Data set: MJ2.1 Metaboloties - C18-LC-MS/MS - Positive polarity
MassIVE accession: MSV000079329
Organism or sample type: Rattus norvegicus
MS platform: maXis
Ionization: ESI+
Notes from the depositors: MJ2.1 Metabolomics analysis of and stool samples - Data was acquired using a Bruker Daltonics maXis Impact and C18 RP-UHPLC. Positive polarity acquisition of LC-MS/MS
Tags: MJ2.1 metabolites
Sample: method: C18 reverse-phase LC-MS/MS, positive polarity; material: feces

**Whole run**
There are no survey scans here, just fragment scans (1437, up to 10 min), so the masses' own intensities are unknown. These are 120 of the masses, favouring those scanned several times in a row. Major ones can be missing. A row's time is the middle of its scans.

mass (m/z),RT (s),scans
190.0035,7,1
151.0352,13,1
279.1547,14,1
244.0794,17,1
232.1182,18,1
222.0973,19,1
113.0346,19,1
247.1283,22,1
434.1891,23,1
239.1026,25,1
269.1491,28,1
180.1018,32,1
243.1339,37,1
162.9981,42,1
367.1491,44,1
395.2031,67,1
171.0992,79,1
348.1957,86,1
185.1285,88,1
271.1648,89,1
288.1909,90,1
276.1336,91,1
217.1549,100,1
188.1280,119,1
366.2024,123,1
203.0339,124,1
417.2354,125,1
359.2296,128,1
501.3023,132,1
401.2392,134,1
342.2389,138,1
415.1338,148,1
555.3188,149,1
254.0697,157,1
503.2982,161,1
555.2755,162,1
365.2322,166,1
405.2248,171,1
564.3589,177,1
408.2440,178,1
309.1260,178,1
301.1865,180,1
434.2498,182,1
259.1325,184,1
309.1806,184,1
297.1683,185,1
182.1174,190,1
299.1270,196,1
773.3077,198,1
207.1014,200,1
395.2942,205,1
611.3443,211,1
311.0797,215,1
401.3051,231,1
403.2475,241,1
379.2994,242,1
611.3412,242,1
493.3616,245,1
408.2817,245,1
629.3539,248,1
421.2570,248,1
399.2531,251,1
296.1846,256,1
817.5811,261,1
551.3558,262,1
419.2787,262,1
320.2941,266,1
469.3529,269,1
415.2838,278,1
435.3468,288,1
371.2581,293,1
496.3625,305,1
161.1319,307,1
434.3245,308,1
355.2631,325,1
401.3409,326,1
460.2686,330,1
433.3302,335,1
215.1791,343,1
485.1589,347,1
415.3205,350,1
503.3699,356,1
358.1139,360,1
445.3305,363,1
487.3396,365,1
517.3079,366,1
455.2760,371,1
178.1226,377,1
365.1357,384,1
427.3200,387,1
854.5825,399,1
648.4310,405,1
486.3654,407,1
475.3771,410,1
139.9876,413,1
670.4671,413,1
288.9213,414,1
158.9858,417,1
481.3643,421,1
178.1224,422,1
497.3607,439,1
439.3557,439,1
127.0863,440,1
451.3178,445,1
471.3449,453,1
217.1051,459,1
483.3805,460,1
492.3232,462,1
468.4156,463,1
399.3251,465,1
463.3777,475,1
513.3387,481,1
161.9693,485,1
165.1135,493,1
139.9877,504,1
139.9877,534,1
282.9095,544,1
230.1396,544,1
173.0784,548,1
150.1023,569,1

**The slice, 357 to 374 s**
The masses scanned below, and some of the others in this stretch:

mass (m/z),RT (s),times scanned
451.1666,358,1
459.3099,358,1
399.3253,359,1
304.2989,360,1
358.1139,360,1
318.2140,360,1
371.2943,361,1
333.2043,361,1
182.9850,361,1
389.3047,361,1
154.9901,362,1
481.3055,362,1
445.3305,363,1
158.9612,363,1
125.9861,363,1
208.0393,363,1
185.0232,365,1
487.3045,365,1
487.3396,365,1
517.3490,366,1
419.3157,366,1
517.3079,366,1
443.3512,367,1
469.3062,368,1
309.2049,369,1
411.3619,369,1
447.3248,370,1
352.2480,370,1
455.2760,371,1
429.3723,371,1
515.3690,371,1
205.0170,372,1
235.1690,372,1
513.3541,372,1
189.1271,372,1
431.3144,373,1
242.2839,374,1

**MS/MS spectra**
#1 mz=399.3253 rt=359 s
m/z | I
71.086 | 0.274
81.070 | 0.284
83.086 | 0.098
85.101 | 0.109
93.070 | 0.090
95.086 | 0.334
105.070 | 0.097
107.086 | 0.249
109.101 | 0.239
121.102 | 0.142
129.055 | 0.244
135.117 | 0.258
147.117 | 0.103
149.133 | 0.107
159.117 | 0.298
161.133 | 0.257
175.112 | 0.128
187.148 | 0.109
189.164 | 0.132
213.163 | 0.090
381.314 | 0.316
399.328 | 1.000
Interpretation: The ion is C27H43O2+.
Chance of each structure: 24-keto-25dehydrocholesterol, C=C(C)C(=O)CCC(C)C1CCC2C3CC=C4CC(O)CCC4(C)C3CCC12C as [M+H]+, p=7%; CC(CC#CC(C)(C)O)C1CCC2C3CC=C4CC(O)CCC4(C)C3CCC12C as [M+H]+, p=4%; CC(C=O)=CCCC(C)C1CCC2C3CC=C4CC(O)CCC4(C)C3CCC12C as [M+H]+, p=4%; CC(C)CCC(=O)C(C)C1=CCC2C3CC=C4CC(O)CCC4(C)C3CCC12C as [M+H]+, p=3%; 3-hydroxy-5-cholestenoic acid, CC(CCCC(C)C1CCC2C3CC=C4CC(O)CCC4(C)C3CCC12C)C(=O)O as [M+H-H2O]+, p=3%; none of these, p=79%
Fragment ions: m/z 71.086 C5H11+; m/z 81.070 C6H9+; m/z 83.086 C6H11+; m/z 85.101 C6H13+; m/z 93.070 C7H9+; m/z 95.086 C7H11+; m/z 105.070 C8H9+; m/z 107.086 C8H11+; m/z 109.101 C8H13+; m/z 121.102 C9H13+; m/z 135.117 C10H15+; m/z 147.117 C11H15+; m/z 149.133 C11H17+; m/z 159.117 C12H15+; m/z 161.133 C12H17+; m/z 175.112 C12H15O+; m/z 187.148 C14H19+; m/z 189.164 C14H21+; m/z 213.163 C16H21+; m/z 381.314 C27H41O+ (loss of H2O); m/z 399.328 precursor

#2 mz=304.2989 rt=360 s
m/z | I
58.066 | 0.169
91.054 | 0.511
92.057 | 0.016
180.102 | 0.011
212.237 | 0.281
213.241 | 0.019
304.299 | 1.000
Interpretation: [M]+ of C21H38N: Benzododecinium, CCCCCCCCCCCC[N+](C)(C)Cc1ccccc1, or an isomer much like it.
Fragment ions: m/z 58.066 C3H8N+; m/z 91.054 C7H7+; m/z 212.237 C14H30N+ (loss of C7H8); m/z 304.299 precursor

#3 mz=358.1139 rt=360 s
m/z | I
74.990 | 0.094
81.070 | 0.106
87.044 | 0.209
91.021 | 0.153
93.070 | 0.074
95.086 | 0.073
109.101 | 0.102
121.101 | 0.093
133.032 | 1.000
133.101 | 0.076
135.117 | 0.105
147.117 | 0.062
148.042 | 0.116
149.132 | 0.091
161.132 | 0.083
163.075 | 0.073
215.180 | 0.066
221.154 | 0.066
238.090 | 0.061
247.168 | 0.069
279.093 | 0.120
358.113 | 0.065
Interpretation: Ion formula probably C16H24NO4S2+.
Fragment ions: m/z 74.990 C2H3OS+; m/z 81.070 C6H9+; m/z 87.044 C4H7O2+; m/z 91.021 C3H7OS+; m/z 93.070 C7H9+; m/z 95.086 C7H11+; m/z 109.101 C8H13+; m/z 121.101 C9H13+; m/z 133.032 C5H9O2S+; m/z 133.101 C10H13+; m/z 135.117 C10H15+; m/z 147.117 C11H15+; m/z 148.042 C5H10NO2S+; m/z 149.132 C11H17+; m/z 161.132 C12H17+; m/z 163.075 C10H11O2+; m/z 221.154 C14H21O2+; m/z 238.090 C12H16NO2S+; m/z 247.168 C16H23O2+; m/z 279.093 C14H17NO3S+•; m/z 358.113 precursor

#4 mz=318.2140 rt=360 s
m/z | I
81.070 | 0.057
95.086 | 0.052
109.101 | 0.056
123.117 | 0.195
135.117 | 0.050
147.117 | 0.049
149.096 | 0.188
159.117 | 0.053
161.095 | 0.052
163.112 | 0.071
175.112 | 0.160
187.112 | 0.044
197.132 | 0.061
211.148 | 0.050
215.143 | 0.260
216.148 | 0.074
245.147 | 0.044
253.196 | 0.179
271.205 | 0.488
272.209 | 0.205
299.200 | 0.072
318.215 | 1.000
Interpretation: Ion formula probably C20H29O3+. The selected precursor is its M+1 isotope peak.

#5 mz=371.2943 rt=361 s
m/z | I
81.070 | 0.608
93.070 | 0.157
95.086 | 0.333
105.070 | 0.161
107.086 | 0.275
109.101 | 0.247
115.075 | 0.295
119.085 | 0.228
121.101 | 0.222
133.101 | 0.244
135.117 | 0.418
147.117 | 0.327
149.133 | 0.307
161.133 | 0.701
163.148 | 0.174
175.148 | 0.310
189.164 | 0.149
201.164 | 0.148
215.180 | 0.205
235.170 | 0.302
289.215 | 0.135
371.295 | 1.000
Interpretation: The ion is C25H39O2+.
Fragment ions: m/z 81.070 C6H9+; m/z 93.070 C7H9+; m/z 95.086 C7H11+; m/z 105.070 C8H9+; m/z 107.086 C8H11+; m/z 109.101 C8H13+; m/z 115.075 C6H11O2+; m/z 119.085 C9H11+; m/z 121.101 C9H13+; m/z 133.101 C10H13+; m/z 135.117 C10H15+; m/z 147.117 C11H15+; m/z 149.133 C11H17+; m/z 161.133 C12H17+; m/z 163.148 C12H19+; m/z 175.148 C13H19+; m/z 189.164 C14H21+; m/z 201.164 C15H21+; m/z 215.180 C16H23+; m/z 235.170 C15H23O2+; m/z 289.215 C19H29O2+ (loss of C6H10); m/z 371.295 precursor

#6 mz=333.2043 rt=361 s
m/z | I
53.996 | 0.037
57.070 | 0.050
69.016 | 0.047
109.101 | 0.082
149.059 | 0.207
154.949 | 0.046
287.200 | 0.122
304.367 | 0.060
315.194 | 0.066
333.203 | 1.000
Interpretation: Precursor loses H2O to 315.194. Ranked ion formulas (unconfirmed): C20H29O4+, score 0.79. If right, neutral C20H28O4, [M+H]+. Assuming C20H29O4+: fragment formulas: 287.200 C19H27O2+, 149.059 C9H9O2+, 109.101 C8H13+, 57.070 C4H9+. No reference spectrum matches.

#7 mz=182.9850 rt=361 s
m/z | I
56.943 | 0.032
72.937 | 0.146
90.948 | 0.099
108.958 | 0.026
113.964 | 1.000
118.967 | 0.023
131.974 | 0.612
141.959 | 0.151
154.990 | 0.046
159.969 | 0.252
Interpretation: Reads as inorganic or metal-containing ion.

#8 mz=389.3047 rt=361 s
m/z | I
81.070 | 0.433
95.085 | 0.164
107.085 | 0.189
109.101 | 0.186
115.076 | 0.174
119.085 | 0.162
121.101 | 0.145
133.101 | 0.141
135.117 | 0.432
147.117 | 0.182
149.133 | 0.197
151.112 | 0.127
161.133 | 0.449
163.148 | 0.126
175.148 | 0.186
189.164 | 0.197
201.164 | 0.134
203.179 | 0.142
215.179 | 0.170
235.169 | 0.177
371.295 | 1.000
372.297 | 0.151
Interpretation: The ion is C25H41O3+.
Chance of each structure for C25H42O4 [M+H-H2O]+: Methyl Deoxycholate, COC(=O)CCC(C)C1CCC2C3CCC4CC(O)CCC4(C)C3CC(O)C12C, p=23%; COC1CCC2(C)C(CCC3C2CC(O)C2(C)C(C(C)CCC(=O)O)CCC32)C1, p=3%; none of these, p=74%
Fragment ions: m/z 81.070 C6H9+; m/z 95.085 C7H11+; m/z 107.085 C8H11+; m/z 109.101 C8H13+; m/z 115.076 C6H11O2+; m/z 119.085 C9H11+; m/z 121.101 C9H13+; m/z 133.101 C10H13+; m/z 135.117 C10H15+; m/z 147.117 C11H15+; m/z 149.133 C11H17+; m/z 151.112 C10H15O+; m/z 161.133 C12H17+; m/z 163.148 C12H19+; m/z 175.148 C13H19+; m/z 189.164 C14H21+; m/z 201.164 C15H21+; m/z 203.179 C15H23+; m/z 215.179 C16H23+; m/z 235.169 C15H23O2+; m/z 371.295 C25H39O2+ (loss of H2O)

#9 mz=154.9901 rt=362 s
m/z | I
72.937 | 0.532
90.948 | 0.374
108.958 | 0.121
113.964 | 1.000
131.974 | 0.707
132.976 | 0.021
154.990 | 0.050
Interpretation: Reads as inorganic or metal-containing ion.

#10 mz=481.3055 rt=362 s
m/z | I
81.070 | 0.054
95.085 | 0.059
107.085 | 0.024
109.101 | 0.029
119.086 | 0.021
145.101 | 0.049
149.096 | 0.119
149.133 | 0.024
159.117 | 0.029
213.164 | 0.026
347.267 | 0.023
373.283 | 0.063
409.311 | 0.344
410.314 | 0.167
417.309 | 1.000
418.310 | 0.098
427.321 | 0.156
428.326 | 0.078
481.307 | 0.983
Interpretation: Low-mass fragments fit 149.096 C10H13O+, 95.085 C7H11+, 81.070 C6H9+. No formula scored well. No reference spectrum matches.

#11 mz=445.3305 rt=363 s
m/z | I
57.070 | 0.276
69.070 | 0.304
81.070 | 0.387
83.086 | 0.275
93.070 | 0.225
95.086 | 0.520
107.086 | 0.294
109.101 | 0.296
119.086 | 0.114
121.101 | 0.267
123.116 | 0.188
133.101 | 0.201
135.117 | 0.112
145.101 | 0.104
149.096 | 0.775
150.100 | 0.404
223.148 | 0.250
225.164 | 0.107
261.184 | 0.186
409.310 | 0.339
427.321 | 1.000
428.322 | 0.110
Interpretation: The ion is C28H45O4+.
Fragment ions: m/z 57.070 C4H9+; m/z 69.070 C5H9+; m/z 81.070 C6H9+; m/z 83.086 C6H11+; m/z 93.070 C7H9+; m/z 95.086 C7H11+; m/z 107.086 C8H11+; m/z 109.101 C8H13+; m/z 119.086 C9H11+; m/z 121.101 C9H13+; m/z 123.116 C9H15+; m/z 133.101 C10H13+; m/z 135.117 C10H15+; m/z 145.101 C11H13+; m/z 149.096 C10H13O+; m/z 223.148 C17H19+; m/z 225.164 C17H21+; m/z 261.184 C17H25O2+; m/z 409.310 C28H41O2+ (loss of 2 H2O); m/z 427.321 C28H43O3+ (loss of H2O)

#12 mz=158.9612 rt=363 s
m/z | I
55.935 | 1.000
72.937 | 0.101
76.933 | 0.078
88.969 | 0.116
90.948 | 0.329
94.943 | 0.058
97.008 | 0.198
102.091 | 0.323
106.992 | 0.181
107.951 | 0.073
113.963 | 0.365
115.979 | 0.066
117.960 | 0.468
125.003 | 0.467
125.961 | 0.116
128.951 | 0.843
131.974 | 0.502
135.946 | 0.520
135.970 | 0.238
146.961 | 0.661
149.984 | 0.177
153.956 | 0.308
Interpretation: Reads as inorganic or metal-containing ion.

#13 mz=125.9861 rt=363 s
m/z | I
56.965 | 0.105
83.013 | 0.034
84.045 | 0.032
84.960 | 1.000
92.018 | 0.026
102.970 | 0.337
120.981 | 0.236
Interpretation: Likely calcium adduct ion: CaC3H4NO2+.

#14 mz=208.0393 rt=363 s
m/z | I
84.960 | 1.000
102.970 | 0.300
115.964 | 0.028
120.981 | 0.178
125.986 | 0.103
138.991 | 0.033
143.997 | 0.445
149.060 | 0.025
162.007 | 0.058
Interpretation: Likely calcium adduct ion: CaC7H10N3O2+.

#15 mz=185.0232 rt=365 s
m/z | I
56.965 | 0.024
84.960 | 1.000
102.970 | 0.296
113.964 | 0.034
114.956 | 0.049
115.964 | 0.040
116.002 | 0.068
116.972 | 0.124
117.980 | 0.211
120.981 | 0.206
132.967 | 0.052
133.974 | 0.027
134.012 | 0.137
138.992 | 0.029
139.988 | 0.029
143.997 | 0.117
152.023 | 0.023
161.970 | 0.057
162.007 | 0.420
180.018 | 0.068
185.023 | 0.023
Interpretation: Likely calcium adduct ion: CaC5H9N2O3+.

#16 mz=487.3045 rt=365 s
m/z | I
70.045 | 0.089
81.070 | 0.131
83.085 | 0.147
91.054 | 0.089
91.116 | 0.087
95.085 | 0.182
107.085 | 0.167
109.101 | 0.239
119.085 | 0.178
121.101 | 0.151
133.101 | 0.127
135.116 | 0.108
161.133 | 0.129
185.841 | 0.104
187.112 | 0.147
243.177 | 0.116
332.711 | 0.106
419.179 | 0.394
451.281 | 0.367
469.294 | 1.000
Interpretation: [M+H]+ of C29H42O6; best candidate, uncertain: Kendomycin, CC1=CC(C)CCC2OC(C3=C(O)C(=O)C(C)=C4OC(O)(C=C43)C(C)CC(C)C1)C(C)C(O)C2C.
Chance of each structure for C29H42O6 [M+H]+: Kendomycin, CC1=CC(C)CCC2OC(C3=C(O)C(=O)C(C)=C4OC(O)(C=C43)C(C)CC(C)C1)C(C)C(O)C2C, p=59%; CC1=CC(C)CCC2OC(C3C(=O)C(=O)C(C)=C4OC(O)(C=C43)C(C)CC(C)C1)C(C)C(O)C2C, p=4%; none of these, p=37%
Fragment ions: m/z 81.070 C6H9+; m/z 83.085 C6H11+; m/z 91.054 C7H7+; m/z 95.085 C7H11+; m/z 107.085 C8H11+; m/z 109.101 C8H13+; m/z 119.085 C9H11+; m/z 121.101 C9H13+; m/z 133.101 C10H13+; m/z 135.116 C10H15+; m/z 161.133 C12H17+; m/z 187.112 C13H15O+; m/z 469.294 C29H41O5+ (loss of H2O)

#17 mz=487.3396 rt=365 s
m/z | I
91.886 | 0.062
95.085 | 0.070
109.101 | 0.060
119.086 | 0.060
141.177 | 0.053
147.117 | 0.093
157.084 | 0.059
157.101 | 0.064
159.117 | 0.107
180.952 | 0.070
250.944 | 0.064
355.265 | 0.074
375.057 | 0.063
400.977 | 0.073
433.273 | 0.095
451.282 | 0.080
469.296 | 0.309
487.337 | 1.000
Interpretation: Ion formula probably C28H48NaO5+. This ion alone may not settle the call.

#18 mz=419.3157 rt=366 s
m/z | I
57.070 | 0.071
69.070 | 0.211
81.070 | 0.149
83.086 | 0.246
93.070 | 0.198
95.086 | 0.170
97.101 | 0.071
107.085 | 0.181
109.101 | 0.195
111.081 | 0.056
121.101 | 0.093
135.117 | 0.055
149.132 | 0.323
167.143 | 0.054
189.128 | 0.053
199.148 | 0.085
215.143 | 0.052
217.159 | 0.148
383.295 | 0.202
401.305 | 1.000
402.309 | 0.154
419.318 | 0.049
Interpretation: The ion is C26H43O4+.
Fragment ions: m/z 57.070 C4H9+; m/z 69.070 C5H9+; m/z 81.070 C6H9+; m/z 83.086 C6H11+; m/z 93.070 C7H9+; m/z 95.086 C7H11+; m/z 97.101 C7H13+; m/z 107.085 C8H11+; m/z 109.101 C8H13+; m/z 111.081 C7H11O+; m/z 121.101 C9H13+; m/z 135.117 C10H15+; m/z 149.132 C11H17+; m/z 167.143 C11H19O+; m/z 189.128 C13H17O+; m/z 199.148 C15H19+; m/z 215.143 C15H19O+; m/z 217.159 C15H21O+; m/z 383.295 C26H39O2+ (loss of 2 H2O); m/z 401.305 C26H41O3+ (loss of H2O); m/z 419.318 precursor

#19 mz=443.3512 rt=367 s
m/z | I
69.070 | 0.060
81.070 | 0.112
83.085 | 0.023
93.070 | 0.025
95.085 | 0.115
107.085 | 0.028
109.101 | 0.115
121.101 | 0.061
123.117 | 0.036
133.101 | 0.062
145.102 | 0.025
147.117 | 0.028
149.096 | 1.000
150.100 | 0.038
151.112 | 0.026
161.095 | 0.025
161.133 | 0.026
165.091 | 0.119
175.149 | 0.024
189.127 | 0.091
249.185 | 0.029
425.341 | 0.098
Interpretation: The ion is C29H47O3+.
Fragment ions: m/z 69.070 C5H9+; m/z 81.070 C6H9+; m/z 95.085 C7H11+; m/z 109.101 C8H13+; m/z 121.101 C9H13+; m/z 133.101 C10H13+; m/z 149.096 C10H13O+; m/z 165.091 C10H13O2+; m/z 189.127 C13H17O+; m/z 425.341 C29H45O2+ (loss of H2O)

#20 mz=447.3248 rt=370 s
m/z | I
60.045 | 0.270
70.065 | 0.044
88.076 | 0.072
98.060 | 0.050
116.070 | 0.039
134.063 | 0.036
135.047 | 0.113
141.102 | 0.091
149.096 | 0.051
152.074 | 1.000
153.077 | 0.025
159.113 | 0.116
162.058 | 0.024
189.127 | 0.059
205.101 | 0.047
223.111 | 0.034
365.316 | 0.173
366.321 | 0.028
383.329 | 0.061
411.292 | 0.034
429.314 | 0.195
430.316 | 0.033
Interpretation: Ion formula probably C29H44NaO2+. This ion alone may not settle the call. Much of the strong signal is not assigned to this ion.

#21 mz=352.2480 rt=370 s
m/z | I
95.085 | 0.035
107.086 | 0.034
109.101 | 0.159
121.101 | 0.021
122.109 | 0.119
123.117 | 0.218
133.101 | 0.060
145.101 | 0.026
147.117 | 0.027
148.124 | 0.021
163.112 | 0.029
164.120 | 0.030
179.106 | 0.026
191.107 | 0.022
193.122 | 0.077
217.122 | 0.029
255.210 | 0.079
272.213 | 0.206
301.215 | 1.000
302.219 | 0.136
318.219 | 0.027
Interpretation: Ion formula probably C20H34NO4+.

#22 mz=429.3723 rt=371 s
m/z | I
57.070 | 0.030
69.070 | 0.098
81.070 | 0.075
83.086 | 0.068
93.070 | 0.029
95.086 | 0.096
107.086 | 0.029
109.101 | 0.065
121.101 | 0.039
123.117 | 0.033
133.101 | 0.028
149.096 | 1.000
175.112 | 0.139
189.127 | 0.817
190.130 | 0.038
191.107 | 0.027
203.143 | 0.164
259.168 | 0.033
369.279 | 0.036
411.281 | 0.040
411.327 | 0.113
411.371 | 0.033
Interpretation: The ion is C29H49O2+.
Chance of each structure for C29H48O2 [M+H]+: CC(C)=CCCC(C)CCCC(C)CCCC1(C)CCc2c(C)c(O)c(C)c(C)c2O1, p=9%; Cc1cc(C)c2c(c1C)OC(C)(CCCC(C)CCCC(C)CCCC1(C)CO1)CC2 (in silico), p=6%; Cc1cc(C)c2c(c1C)OC(C)(CCCC(C)CCCC(C)CCCC(C)C=O)CC2 (in silico), p=4%; none of these, p=81%
Fragment ions: m/z 69.070 C5H9+; m/z 81.070 C6H9+; m/z 83.086 C6H11+; m/z 95.086 C7H11+; m/z 109.101 C8H13+; m/z 149.096 C10H13O+; m/z 175.112 C12H15O+; m/z 189.127 C13H17O+; m/z 203.143 C14H19O+

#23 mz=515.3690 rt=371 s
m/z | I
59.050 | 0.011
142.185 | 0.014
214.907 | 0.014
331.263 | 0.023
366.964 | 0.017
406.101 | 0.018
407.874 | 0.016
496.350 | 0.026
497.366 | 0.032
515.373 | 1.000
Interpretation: Ion formula probably C30H52NaO5+. This scan alone may not settle the call.

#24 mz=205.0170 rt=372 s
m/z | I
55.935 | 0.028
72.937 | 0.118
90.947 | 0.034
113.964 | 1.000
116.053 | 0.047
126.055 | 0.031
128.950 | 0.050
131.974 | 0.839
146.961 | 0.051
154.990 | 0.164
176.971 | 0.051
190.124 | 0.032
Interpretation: Reads as inorganic or metal-containing ion.

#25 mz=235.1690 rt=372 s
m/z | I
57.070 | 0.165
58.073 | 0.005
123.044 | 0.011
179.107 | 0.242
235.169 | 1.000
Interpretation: [M+H]+ of C15H22O2, probably 3,5-Ditert-butyl-4-hydroxybenzaldehyde, CC(C)(C)c1cc(C=O)cc(C(C)(C)C)c1O.
Chance of each structure for C15H22O2 [M+H]+: 3,5-Ditert-butyl-4-hydroxybenzaldehyde, CC(C)(C)c1cc(C=O)cc(C(C)(C)C)c1O, p=79%; 3,5-Di-tert-butylsalicylaldehyde, CC(C)(C)c1cc(C=O)c(O)c(C(C)(C)C)c1, p=6%; none of these, p=15%
Fragment ions: m/z 57.070 C4H9+; m/z 123.044 C7H7O2+; m/z 179.107 C11H15O2+ (loss of C4H8); m/z 235.169 precursor

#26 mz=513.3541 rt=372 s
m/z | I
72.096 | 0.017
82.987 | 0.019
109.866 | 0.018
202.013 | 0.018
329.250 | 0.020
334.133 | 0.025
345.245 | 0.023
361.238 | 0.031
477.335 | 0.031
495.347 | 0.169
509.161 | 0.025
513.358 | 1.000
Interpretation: Ion formula probably C30H50NaO5+.

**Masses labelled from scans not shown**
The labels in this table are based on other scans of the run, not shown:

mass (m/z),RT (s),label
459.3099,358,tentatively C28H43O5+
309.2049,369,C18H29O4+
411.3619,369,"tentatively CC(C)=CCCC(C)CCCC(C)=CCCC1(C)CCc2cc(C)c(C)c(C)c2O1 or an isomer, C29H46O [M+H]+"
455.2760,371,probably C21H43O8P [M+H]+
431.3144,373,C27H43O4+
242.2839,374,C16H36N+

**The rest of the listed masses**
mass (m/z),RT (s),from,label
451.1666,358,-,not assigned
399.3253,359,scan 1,C27H43O2+
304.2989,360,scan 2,"Benzododecinium or an isomer, C21H38N [M]+, usually a lab contaminant"
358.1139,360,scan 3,tentatively C16H24NO4S2+
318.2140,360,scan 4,perhaps an isotope peak of C20H29O3+
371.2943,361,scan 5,C25H39O2+
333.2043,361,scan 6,not assigned
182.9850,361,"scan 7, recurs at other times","probably an inorganic or metal-containing ion (perhaps background, or a peak's tail)"
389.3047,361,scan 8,C25H41O3+
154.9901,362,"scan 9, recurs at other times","probably an inorganic or metal-containing ion (perhaps background, or a peak's tail)"
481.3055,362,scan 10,not assigned
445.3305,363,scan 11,C28H45O4+
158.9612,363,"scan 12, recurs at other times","probably an inorganic or metal-containing ion (perhaps background, or a peak's tail)"
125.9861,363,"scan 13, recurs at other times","probably a calcium adduct ion (perhaps background, or a peak's tail)"
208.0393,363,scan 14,probably a calcium adduct ion
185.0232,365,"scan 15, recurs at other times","probably a calcium adduct ion (perhaps background, or a peak's tail)"
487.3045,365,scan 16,"tentatively Kendomycin, C29H42O6 [M+H]+"
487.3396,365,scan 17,tentatively C28H48NaO5+
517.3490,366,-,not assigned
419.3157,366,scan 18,C26H43O4+
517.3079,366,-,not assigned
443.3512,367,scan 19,C29H47O3+
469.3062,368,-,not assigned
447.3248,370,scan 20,tentatively C29H44NaO2+ (the spectrum may be mixed)
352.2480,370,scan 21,tentatively C20H34NO4+
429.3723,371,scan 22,C29H49O2+
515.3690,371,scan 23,tentatively C30H52NaO5+
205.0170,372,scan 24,probably an inorganic or metal-containing ion
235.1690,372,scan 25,"likely 3,5-Ditert-butyl-4-hydroxybenzaldehyde, C15H22O2 [M+H]+, usually a lab contaminant"
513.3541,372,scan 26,tentatively C30H50NaO5+
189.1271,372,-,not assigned